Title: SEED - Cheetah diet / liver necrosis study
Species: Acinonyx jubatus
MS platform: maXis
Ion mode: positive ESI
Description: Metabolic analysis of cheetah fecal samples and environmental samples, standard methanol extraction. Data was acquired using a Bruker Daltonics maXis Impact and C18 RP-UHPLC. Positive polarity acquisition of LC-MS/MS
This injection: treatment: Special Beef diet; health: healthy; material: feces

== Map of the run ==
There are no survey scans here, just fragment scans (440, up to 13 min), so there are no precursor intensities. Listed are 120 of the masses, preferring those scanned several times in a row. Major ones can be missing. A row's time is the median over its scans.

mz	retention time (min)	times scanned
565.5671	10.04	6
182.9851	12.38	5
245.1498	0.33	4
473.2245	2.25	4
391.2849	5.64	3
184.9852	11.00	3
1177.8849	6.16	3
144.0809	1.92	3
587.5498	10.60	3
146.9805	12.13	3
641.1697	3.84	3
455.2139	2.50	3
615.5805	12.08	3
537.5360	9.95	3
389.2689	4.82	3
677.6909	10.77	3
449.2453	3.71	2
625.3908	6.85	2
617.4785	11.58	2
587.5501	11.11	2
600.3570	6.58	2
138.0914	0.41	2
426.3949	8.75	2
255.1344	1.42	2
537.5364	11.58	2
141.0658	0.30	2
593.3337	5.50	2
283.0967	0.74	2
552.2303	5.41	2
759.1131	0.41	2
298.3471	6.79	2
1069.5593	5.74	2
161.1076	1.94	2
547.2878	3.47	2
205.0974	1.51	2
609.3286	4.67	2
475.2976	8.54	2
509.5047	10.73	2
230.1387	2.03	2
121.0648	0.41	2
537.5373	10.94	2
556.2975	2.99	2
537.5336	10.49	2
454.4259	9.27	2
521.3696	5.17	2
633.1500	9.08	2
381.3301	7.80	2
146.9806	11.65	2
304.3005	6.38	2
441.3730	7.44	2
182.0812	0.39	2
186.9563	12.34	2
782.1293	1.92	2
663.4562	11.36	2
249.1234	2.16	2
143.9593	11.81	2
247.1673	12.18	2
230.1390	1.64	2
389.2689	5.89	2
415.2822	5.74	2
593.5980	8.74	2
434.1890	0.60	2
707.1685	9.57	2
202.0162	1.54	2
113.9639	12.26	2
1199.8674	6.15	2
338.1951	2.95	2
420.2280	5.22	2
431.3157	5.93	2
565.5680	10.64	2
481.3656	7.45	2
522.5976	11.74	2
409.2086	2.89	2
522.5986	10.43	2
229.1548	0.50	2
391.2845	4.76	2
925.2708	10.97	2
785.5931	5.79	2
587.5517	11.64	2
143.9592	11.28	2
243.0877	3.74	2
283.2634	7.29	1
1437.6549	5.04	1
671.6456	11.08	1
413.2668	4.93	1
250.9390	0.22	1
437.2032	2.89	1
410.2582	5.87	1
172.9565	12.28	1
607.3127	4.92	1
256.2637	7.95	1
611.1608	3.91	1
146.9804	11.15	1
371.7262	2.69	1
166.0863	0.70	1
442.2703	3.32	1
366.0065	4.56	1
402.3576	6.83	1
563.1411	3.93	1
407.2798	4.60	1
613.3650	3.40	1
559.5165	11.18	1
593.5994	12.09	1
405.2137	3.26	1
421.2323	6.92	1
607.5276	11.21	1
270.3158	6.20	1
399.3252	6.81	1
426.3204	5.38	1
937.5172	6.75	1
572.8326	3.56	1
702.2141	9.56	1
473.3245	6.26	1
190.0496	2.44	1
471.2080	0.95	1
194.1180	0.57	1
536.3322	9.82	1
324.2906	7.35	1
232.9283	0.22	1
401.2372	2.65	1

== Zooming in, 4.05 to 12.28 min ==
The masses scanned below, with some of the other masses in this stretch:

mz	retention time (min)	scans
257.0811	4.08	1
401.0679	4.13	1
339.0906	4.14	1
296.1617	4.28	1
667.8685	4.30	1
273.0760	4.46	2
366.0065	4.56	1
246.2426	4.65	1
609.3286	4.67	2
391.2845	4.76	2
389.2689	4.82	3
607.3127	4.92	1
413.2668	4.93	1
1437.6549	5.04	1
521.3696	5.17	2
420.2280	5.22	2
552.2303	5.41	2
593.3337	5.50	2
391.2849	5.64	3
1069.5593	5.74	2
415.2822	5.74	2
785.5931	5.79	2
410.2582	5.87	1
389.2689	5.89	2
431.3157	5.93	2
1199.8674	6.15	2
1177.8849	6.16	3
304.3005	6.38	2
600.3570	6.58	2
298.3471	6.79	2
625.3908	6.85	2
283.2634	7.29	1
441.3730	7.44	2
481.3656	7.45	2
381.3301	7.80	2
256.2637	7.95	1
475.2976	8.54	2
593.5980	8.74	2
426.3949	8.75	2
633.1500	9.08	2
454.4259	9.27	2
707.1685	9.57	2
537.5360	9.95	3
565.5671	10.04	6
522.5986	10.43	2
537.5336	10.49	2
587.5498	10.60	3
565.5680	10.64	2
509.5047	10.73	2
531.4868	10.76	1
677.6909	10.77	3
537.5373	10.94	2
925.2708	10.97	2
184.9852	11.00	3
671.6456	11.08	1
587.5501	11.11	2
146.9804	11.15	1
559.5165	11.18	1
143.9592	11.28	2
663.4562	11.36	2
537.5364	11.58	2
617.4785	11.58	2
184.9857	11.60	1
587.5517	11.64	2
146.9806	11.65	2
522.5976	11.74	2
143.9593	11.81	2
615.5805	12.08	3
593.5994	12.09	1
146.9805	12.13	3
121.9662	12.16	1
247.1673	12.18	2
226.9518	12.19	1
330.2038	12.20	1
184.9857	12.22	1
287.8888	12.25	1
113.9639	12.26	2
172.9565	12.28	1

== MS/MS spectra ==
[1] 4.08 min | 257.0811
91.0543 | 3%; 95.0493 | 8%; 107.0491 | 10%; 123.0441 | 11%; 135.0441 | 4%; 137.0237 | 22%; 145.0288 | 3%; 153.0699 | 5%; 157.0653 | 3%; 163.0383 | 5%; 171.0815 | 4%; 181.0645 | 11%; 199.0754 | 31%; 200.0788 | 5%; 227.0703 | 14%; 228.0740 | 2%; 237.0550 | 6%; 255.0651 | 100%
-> [M+H]+ of C15H12O4, probably Dihydrodaidzein, O=C1c2ccc(O)cc2OCC1c1ccc(O)cc1.

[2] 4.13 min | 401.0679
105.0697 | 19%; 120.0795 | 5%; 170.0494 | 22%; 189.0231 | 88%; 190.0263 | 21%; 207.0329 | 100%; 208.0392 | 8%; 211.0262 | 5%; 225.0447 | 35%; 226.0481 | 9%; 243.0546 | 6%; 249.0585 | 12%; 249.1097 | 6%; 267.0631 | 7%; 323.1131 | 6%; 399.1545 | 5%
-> Reads as siloxane background ion.

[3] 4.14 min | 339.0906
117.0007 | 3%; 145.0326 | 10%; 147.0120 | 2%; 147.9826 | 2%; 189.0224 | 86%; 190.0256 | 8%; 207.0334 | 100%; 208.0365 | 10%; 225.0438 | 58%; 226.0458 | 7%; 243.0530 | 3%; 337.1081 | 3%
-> Reads as siloxane background ion.

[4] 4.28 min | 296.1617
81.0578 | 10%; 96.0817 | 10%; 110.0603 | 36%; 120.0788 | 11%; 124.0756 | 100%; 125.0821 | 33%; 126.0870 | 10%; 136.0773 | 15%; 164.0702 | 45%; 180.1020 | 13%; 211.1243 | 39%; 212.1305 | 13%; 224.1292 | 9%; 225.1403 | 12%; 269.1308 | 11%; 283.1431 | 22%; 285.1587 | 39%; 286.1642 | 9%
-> By mass alone: 125.0821 C5H9N4+, 124.0756 C7H10NO+, 110.0603 C6H8NO+. Formula: undetermined. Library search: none.

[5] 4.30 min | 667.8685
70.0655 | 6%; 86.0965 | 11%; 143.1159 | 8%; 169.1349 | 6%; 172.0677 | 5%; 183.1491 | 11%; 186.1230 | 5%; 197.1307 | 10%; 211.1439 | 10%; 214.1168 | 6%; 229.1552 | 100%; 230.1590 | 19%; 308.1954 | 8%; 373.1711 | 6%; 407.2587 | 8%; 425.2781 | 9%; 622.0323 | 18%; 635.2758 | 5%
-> By mass alone: 86.0965 C5H12N+, 70.0655 C4H8N+. Formula: undetermined. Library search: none.

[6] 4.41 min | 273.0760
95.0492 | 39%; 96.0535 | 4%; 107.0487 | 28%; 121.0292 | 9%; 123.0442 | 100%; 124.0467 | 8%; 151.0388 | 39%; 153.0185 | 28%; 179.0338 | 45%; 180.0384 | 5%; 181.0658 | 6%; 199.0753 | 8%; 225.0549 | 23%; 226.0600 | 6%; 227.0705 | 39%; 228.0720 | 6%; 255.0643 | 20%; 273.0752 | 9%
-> [M+H]+ of C15H12O5; best candidate, uncertain: BIDD:ER0071, O=C1c2c(O)cc(O)cc2OCC1c1ccc(O)cc1.
Assigned peaks: 273.0752 C15H13O5+ precursor; 227.0705 C14H11O3+ (loss of CH2O2); 225.0549 C14H9O3+ (loss of CH4O2); 199.0753 C13H11O2+ (loss of C2H2O3); 181.0658 C13H9O+ (loss of C2H4O4); 179.0338 C9H7O4+ (loss of C6H6O); 153.0185 C7H5O4+; 151.0388 C8H7O3+; 123.0442 C7H7O2+; 121.0292 C7H5O2+; 107.0487 C7H7O+; 95.0492 C6H7O+
Structure candidates for C15H12O5 [M+H]+, most likely first: BIDD:ER0071, O=C1c2c(O)cc(O)cc2OCC1c1ccc(O)cc1 51%; 6-Hydroxydihydrodaidzein, O=C1c2cc(O)c(O)cc2OCC1c1ccc(O)cc1 18%; 8-Hydroxydihydrodaidzein, O=C1c2ccc(O)c(O)c2OCC1c1ccc(O)cc1 5%; 7,8-dihydroxy-3-(4-hydroxyphenyl)-3,4-dihydrochromen-2-one, O=C1Oc2c(ccc(O)c2O)CC1c1ccc(O)cc1 4%; something else 22%

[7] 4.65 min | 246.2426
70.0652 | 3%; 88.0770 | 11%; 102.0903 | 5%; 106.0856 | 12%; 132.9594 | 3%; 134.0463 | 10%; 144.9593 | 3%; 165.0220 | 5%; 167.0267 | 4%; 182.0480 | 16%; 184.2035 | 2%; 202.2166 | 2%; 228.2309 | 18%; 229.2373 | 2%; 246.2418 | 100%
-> Composition C14H32NO2+; not identified further. This scan alone may not settle the call.

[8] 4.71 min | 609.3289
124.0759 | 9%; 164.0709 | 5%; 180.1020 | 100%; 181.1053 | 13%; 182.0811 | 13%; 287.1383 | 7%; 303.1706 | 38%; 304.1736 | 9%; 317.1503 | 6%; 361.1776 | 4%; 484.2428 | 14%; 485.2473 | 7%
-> Likely formula C33H44N4O7 ([M+H]+, ion C33H45N4O7+).
Assigned peaks: 317.1503 C17H21N2O4+; 303.1706 C17H23N2O3+; 287.1383 C16H19N2O3+; 182.0811 C9H12NO3+; 180.1020 C10H14NO2+; 164.0709 C9H10NO2+; 124.0759 C7H10NO+

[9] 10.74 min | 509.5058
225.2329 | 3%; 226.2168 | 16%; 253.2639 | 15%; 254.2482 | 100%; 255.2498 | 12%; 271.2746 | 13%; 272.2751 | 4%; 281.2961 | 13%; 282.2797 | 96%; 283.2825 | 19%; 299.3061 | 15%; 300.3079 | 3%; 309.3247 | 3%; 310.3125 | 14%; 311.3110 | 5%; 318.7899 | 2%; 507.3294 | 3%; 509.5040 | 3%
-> Tentatively N-[2-(tetradecanoylamino)ethyl]hexadecanamide, CCCCCCCCCCCCCCCC(=O)NCCNC(=O)CCCCCCCCCCCCC or a related isomer (C32H64N2O2, [M+H]+).
Assigned peaks: 509.5040 C32H65N2O2+ precursor; 299.3061 C18H39N2O+; 282.2797 C18H36NO+; 281.2961 C18H37N2+; 271.2746 C16H35N2O+; 254.2482 C16H32NO+; 253.2639 C16H33N2+; 226.2168 C14H28NO+

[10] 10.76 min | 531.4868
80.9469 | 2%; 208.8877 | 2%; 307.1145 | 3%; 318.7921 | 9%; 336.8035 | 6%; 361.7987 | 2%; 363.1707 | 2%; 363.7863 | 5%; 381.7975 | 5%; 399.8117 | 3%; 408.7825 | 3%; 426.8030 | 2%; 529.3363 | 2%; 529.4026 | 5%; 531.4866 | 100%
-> Elutes with scan 9, and the two masses fit one molecule, C32H64N2O2, as [M+H]+ there and [M+Na]+ here. That would make the ion C32H64N2NaO2+.

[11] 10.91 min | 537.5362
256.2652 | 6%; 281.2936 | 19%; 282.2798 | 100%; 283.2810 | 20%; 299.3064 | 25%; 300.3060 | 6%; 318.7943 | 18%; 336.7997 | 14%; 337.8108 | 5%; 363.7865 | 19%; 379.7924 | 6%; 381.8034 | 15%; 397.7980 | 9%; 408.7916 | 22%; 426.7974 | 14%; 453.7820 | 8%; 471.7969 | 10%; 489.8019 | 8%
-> Tentatively N-[2-(hexadecanoylamino)ethyl]hexadecanamide, CCCCCCCCCCCCCCCC(=O)NCCNC(=O)CCCCCCCCCCCCCCC or a related isomer (C34H68N2O2, [M+H]+).

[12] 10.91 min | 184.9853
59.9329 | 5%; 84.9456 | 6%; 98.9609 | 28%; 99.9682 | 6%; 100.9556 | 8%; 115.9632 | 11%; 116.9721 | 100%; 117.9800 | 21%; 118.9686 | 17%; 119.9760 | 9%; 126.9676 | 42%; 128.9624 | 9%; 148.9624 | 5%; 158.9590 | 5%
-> Reads as inorganic or metal-containing ion.

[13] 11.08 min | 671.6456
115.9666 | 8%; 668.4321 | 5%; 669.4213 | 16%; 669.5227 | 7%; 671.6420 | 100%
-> Best ion formula, uncertain: C42H84N2NaO2+. Another ion of the same compound would help confirm this.

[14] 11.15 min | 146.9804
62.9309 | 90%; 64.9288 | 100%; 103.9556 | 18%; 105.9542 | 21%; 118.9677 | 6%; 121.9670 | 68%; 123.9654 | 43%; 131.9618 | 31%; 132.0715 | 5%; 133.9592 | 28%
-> Reads as inorganic or metal-containing ion.

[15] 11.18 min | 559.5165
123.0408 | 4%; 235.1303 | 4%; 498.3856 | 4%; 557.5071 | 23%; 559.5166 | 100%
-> Reads as inorganic or metal-containing ion. This scan alone may not settle the call.

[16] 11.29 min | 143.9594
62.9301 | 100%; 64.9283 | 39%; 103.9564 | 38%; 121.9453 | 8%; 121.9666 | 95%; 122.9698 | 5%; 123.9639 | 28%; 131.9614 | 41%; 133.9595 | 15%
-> Reads as inorganic or metal-containing ion.

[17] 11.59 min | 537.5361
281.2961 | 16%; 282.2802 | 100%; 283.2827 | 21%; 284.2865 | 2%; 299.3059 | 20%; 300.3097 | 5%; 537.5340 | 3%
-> Tentatively N-[2-(hexadecanoylamino)ethyl]hexadecanamide, CCCCCCCCCCCCCCCC(=O)NCCNC(=O)CCCCCCCCCCCCCCC or a related isomer (C34H68N2O2, [M+H]+). Likely class: Fatty Acyls.
Assigned peaks: 537.5340 C34H69N2O2+ precursor; 299.3059 C18H39N2O+; 282.2802 C18H36NO+; 281.2961 C18H37N2+

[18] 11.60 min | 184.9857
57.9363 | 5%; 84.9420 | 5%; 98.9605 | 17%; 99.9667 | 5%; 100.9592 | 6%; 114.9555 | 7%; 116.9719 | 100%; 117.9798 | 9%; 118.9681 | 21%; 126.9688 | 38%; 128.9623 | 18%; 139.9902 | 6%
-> Reads as inorganic or metal-containing ion.

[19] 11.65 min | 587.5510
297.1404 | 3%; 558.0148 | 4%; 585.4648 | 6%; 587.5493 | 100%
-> Reads as inorganic or metal-containing ion. This scan alone may not settle the call.

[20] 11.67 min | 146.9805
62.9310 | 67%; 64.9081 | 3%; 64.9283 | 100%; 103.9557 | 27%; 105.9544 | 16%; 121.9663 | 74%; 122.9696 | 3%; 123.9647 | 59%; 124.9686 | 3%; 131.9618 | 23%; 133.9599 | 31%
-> Reads as inorganic or metal-containing ion.

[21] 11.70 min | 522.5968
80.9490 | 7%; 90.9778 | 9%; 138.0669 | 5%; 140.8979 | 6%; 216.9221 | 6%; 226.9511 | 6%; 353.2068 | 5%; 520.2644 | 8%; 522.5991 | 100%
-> Reads as inorganic or metal-containing ion.

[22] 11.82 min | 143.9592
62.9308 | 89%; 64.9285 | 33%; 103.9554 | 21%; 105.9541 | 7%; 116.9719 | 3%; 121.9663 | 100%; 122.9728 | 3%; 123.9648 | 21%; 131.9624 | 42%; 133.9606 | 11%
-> Reads as inorganic or metal-containing ion.

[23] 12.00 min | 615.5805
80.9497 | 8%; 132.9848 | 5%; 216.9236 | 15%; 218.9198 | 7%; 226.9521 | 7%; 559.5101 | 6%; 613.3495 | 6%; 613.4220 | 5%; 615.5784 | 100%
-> Reads as inorganic or metal-containing ion.

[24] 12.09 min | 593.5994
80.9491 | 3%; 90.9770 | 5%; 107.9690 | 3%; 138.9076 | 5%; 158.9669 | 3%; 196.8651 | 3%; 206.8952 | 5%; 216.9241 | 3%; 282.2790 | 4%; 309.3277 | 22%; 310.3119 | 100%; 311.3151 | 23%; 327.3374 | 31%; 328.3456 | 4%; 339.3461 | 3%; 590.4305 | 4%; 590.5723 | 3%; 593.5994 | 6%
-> Candidate ion formulas, none certain: C38H77N2O2+, score 0.49. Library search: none.

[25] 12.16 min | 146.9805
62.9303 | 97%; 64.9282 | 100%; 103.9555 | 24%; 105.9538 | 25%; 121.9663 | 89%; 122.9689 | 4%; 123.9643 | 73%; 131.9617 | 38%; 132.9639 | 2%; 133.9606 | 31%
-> Reads as inorganic or metal-containing ion.

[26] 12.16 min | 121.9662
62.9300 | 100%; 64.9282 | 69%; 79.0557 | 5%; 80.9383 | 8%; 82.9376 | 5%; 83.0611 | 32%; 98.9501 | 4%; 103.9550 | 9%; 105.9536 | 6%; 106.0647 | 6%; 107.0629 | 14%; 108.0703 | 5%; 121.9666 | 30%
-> Reads as inorganic or metal-containing ion.

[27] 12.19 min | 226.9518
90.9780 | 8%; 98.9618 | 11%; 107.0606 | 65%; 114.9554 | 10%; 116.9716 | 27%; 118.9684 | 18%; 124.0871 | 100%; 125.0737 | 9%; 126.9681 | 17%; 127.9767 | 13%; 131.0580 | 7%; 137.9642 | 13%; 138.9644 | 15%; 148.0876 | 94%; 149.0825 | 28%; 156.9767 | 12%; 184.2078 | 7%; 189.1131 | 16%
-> Reads as salt cluster ion. This scan alone may not settle the call.

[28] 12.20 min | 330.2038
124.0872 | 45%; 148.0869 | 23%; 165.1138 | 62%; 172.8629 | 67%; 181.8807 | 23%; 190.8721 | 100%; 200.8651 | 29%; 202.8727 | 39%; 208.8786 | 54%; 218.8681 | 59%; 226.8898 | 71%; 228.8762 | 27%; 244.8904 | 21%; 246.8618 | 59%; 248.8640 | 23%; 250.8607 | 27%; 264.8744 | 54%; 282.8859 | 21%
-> By mass alone: 165.1138 C8H13N4+, 124.0872 C6H10N3+. Formula: undetermined. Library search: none.

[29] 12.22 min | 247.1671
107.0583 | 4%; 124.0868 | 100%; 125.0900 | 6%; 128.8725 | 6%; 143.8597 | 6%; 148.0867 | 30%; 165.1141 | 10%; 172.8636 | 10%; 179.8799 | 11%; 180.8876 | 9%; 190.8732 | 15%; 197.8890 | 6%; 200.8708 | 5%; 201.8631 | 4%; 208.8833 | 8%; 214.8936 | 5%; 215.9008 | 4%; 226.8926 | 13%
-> Best ion formula, uncertain: C12H19N6+. This scan alone may not settle the call.
Assigned peaks: 165.1141 C8H13N4+ (loss of C4H6N2); 148.0867 C8H10N3+ (loss of C4H9N3); 124.0868 C6H10N3+

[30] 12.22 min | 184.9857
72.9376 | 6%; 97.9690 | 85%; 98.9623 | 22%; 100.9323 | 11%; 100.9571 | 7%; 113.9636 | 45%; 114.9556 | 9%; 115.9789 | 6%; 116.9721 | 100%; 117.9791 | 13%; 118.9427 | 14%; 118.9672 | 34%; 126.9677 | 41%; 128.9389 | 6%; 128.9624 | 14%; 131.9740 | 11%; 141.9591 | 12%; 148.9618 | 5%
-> Reads as inorganic or metal-containing ion.

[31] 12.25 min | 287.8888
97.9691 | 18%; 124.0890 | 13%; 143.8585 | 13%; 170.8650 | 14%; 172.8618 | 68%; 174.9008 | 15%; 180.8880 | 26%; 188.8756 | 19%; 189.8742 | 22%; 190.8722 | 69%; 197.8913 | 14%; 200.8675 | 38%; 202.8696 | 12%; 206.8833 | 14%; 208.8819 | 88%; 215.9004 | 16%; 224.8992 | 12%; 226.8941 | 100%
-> Reads as inorganic or metal-containing ion.

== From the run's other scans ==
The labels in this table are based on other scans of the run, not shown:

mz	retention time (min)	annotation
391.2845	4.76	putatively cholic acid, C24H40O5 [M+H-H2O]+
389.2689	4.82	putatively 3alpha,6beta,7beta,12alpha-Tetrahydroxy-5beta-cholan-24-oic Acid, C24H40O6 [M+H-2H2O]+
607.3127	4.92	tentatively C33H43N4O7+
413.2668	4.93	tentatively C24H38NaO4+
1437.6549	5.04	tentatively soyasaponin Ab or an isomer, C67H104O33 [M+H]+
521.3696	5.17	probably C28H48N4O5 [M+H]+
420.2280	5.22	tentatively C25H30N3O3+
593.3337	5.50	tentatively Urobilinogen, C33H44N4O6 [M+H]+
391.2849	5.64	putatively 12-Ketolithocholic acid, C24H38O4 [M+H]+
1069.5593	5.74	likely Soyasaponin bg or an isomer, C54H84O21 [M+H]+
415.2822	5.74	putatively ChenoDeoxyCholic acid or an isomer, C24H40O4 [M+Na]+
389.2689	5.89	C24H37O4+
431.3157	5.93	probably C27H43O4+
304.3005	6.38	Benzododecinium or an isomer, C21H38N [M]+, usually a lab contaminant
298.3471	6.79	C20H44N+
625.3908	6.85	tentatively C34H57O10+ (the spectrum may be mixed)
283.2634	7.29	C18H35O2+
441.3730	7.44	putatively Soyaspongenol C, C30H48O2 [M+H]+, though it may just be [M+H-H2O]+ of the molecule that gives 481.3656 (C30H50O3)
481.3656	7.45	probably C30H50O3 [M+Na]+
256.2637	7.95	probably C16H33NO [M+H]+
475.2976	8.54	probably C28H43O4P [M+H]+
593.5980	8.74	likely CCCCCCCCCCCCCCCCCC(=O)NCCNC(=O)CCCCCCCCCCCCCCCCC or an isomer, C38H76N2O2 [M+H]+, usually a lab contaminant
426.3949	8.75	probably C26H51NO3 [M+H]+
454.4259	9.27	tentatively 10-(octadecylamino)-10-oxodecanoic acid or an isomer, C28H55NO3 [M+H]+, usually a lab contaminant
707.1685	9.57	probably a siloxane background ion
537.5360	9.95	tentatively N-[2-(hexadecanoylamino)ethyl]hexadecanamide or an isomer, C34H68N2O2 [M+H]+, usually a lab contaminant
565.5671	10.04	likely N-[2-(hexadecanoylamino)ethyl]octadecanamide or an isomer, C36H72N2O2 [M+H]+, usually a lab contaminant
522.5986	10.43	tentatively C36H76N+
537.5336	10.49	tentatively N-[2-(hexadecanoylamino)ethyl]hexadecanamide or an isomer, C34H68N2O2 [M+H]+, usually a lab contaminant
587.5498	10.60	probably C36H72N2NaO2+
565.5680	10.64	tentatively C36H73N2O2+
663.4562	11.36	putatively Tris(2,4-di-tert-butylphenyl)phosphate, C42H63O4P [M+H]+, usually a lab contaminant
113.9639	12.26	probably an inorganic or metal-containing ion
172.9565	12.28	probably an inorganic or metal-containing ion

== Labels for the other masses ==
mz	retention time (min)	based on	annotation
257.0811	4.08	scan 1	likely Dihydrodaidzein, C15H12O4 [M+H]+
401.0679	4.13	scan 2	probably a siloxane background ion
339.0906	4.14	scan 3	probably a siloxane background ion
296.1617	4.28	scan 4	unknown
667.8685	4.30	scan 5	unknown
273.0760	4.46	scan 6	tentatively BIDD:ER0071, C15H12O5 [M+H]+
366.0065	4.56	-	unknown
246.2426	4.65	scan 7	probably C14H32NO2+
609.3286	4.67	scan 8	probably C33H44N4O7 [M+H]+
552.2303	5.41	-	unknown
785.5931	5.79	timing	probably [2M+H]+ of the molecule that gives 415.2822 (putatively ChenoDeoxyCholic acid or an isomer)
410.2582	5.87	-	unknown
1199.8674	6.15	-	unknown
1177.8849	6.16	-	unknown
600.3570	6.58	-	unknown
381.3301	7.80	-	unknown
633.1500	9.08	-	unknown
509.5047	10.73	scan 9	tentatively N-[2-(tetradecanoylamino)ethyl]hexadecanamide or an isomer, C32H64N2O2 [M+H]+, usually a lab contaminant
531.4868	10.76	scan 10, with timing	probably [M+Na]+ of the molecule that gives 509.5047 (C32H64N2O2), usually a lab contaminant
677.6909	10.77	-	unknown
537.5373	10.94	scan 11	tentatively N-[2-(hexadecanoylamino)ethyl]hexadecanamide or an isomer, C34H68N2O2 [M+H]+, usually a lab contaminant
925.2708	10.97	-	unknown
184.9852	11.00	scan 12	probably an inorganic or metal-containing ion
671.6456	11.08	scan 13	tentatively C42H84N2NaO2+
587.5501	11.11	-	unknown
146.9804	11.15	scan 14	probably an inorganic or metal-containing ion
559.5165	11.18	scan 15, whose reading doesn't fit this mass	unknown
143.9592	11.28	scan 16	probably an inorganic or metal-containing ion
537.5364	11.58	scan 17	tentatively N-[2-(hexadecanoylamino)ethyl]hexadecanamide or an isomer, C34H68N2O2 [M+H]+, usually a lab contaminant
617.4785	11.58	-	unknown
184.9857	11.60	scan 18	probably an inorganic or metal-containing ion
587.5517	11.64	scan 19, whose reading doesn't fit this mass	unknown
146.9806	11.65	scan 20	probably an inorganic or metal-containing ion
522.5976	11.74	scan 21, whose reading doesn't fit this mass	unknown
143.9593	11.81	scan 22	probably an inorganic or metal-containing ion
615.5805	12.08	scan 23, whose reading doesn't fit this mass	unknown
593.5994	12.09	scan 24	unknown
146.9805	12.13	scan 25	probably an inorganic or metal-containing ion
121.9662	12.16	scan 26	probably an inorganic or metal-containing ion
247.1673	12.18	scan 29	tentatively C12H19N6+
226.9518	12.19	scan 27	probably a salt cluster ion
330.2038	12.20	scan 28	unknown
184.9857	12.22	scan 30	probably an inorganic or metal-containing ion
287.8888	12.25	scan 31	probably an inorganic or metal-containing ion

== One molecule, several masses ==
- At 5.74 min, 2 masses probably come from one molecule, putatively ChenoDeoxyCholic acid or an isomer (C24H40O4): 415.2822 [M+Na]+ and 785.5931 [2M+H]+.
- At 10.73 min, 2 masses probably come from one molecule, tentatively N-[2-(tetradecanoylamino)ethyl]hexadecanamide or an isomer (C32H64N2O2), usually a lab contaminant: 509.5047 [M+H]+ and 531.4868 [M+Na]+.